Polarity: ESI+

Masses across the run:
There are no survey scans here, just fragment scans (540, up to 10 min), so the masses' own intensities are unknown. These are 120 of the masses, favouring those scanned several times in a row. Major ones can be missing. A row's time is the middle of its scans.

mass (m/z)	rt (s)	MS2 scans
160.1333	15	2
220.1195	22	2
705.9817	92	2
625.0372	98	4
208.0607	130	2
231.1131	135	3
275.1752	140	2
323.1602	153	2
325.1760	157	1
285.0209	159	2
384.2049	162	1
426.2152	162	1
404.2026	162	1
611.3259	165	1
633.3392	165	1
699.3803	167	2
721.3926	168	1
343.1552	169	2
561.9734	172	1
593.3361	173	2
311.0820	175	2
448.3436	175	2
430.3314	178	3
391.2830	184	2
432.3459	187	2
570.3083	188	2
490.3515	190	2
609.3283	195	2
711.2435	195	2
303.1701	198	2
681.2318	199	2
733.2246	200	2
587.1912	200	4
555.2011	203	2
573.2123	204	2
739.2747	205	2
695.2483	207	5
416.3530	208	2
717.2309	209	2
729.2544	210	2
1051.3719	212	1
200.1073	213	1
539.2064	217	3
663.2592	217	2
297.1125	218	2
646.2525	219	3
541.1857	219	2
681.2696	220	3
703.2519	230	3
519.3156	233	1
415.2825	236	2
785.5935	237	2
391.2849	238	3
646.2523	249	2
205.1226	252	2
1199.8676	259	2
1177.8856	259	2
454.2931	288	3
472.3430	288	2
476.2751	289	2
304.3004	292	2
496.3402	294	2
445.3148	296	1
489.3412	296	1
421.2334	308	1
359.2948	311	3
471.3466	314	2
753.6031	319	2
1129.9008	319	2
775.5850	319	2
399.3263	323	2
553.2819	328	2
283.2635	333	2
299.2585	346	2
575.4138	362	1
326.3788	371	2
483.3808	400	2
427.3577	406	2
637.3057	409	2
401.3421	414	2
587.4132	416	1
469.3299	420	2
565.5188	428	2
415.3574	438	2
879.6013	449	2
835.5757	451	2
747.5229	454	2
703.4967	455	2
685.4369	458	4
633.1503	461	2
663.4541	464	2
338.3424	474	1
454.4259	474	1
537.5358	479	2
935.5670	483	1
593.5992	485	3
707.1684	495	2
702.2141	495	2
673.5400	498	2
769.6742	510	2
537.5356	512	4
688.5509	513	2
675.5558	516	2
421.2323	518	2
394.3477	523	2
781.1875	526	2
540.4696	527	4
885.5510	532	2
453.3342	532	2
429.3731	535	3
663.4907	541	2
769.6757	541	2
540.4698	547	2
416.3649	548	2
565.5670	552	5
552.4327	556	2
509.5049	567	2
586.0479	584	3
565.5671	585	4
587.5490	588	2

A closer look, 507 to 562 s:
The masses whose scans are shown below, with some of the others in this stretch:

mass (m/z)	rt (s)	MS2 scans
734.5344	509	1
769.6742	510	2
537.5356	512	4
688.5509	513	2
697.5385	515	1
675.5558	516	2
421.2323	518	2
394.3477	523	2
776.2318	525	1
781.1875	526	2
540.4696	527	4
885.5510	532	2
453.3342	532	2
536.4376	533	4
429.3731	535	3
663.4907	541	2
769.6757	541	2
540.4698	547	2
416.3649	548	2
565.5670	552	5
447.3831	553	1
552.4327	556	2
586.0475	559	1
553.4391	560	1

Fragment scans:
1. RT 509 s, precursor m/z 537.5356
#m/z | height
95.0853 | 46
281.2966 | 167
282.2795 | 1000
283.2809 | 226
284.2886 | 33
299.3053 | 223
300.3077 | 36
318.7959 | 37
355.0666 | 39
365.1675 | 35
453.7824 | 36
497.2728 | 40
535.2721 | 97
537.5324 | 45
[M+H]+ of C34H68N2O2; a weak lead is N-[2-(hexadecanoylamino)ethyl]hexadecanamide, CCCCCCCCCCCCCCCC(=O)NCCNC(=O)CCCCCCCCCCCCCCC or something close to it. (p = 0.68). Class: Fatty Acyls. This scan alone may not settle the call.
Peak assignments:
- 537.5324 = precursor
- 299.3053 = C18H39N2O+
- 282.2795 = C18H36NO+
- 281.2966 = C18H37N2+
- 95.0853 = C7H11+

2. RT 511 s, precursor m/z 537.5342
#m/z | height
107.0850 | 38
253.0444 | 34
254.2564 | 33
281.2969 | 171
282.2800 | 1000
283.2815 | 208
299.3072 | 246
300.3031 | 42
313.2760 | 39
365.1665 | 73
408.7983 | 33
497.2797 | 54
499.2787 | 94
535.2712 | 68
[M+H]+ of C34H68N2O2; a weak lead is N-[2-(hexadecanoylamino)ethyl]hexadecanamide, CCCCCCCCCCCCCCCC(=O)NCCNC(=O)CCCCCCCCCCCCCCC or something close to it. (p = 0.58). Class: Fatty Acyls. This scan alone may not settle the call.
Peak assignments:
- 299.3072 = C18H39N2O+
- 282.2800 = C18H36NO+

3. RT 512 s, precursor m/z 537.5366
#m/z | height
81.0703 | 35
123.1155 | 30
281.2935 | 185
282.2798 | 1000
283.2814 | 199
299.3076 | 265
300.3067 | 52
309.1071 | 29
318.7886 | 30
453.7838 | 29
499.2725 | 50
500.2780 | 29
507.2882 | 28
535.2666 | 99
[M+H]+ of C34H68N2O2; a weak lead is N-[2-(hexadecanoylamino)ethyl]hexadecanamide, CCCCCCCCCCCCCCCC(=O)NCCNC(=O)CCCCCCCCCCCCCCC or something close to it. This scan alone may not settle the call. (p = 0.67).
Peak assignments:
- 282.2798 = C18H36NO+

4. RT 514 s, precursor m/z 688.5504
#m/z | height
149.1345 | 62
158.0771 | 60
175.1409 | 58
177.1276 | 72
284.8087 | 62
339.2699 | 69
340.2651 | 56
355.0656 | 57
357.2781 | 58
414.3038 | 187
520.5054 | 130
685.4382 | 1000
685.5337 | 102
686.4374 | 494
Tentative composition C42H74NO6+. This scan alone may not settle the call. Some main peaks are unassigned, so the spectrum may be mixed.

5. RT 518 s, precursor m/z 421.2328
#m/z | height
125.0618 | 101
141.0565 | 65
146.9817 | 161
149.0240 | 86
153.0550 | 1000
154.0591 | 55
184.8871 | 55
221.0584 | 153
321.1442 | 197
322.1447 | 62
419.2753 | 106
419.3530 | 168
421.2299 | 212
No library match. Tentative formulas, best first: C18H39NaO7P+, score 0.72. If right, neutral C18H39O7P, [M+Na]+. Under C18H39NaO7P+: assigned product ions: 321.1442 C12H27NaO6P+, 153.0550 C8H9O3+, 146.9817 C2H5NaO4P+.

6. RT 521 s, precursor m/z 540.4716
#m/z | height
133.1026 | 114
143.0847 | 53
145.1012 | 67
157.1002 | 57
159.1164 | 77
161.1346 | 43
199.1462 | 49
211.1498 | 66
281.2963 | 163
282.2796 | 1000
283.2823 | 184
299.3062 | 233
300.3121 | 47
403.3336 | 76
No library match. No formula scored well. By mass alone: 159.1164 C12H15+, 145.1012 C11H13+.

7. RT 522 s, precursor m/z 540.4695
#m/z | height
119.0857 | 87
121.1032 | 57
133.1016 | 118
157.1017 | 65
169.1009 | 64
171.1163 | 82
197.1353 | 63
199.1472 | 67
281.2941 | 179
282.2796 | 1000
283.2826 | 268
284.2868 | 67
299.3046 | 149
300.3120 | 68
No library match. No formula scored well. By mass alone: 171.1163 C13H15+, 169.1009 C13H13+, 157.1017 C12H13+, 133.1016 C10H13+, 119.0857 C9H11+.

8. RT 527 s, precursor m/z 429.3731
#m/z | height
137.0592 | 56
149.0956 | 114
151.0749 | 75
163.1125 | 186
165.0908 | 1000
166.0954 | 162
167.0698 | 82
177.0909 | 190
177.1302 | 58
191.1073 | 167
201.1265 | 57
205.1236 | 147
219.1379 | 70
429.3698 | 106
Ion C29H49O2+, likely [M+H]+ of C29H48O2; structure open. (p = 0.71). Class: Prenol lipids.
Peak assignments:
- 429.3698 = precursor
- 219.1379 = C14H19O2+
- 205.1236 = C13H17O2+
- 191.1073 = C12H15O2+
- 177.0909 = C11H13O2+
- 165.0908 = C10H13O2+
- 163.1125 = C11H15O+
- 151.0749 = C9H11O2+
- 149.0956 = C10H13O+
- 137.0592 = C8H9O2+

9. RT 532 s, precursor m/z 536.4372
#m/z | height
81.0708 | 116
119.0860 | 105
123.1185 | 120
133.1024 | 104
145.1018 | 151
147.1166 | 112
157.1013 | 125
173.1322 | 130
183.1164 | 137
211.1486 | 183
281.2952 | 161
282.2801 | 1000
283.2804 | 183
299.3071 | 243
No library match. No formula scored well. By mass alone: 173.1322 C13H17+, 157.1013 C12H13+, 147.1166 C11H15+, 145.1018 C11H13+, 119.0860 C9H11+.

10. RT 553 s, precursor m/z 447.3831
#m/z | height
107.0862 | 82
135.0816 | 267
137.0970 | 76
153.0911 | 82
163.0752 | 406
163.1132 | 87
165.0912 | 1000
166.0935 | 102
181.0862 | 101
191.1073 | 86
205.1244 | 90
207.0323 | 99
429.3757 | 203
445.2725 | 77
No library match. Tentative formulas, best first: C29H51O3+, score 0.94. Under C29H51O3+: assigned ions: 191.1073 C12H15O2+, 181.0862 C10H13O3+, 165.0912 C10H13O2+, 163.0752 C10H11O2+, 153.0911 C9H13O2+, 137.0970 C9H13O+, 107.0862 C8H11+.

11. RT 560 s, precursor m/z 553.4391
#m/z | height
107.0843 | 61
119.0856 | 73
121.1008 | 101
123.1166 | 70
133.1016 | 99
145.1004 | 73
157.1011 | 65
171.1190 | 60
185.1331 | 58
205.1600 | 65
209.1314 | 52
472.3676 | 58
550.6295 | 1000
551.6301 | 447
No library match. No formula scored well. By mass alone: 157.1011 C12H13+, 133.1016 C10H13+, 123.1166 C9H15+, 121.1008 C9H13+, 119.0856 C9H11+.

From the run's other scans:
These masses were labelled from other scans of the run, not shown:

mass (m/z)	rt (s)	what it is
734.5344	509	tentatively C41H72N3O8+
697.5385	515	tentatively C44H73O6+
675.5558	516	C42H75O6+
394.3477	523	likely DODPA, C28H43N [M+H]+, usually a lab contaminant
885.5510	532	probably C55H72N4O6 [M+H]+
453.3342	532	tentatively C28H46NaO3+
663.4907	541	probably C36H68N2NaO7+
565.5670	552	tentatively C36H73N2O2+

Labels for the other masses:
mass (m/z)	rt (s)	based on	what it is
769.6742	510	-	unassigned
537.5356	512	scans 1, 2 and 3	tentatively N-[2-(hexadecanoylamino)ethyl]hexadecanamide or an isomer, C34H68N2O2 [M+H]+, usually a lab contaminant
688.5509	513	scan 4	tentatively C42H74NO6+ (the spectrum may be mixed)
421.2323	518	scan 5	unassigned
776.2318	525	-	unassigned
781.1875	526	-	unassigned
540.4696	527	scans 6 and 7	unassigned
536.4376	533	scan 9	unassigned
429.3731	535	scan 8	probably C29H48O2 [M+H]+
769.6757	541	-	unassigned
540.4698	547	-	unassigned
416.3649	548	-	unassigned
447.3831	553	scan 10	unassigned
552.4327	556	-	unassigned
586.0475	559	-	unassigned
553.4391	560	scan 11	unassigned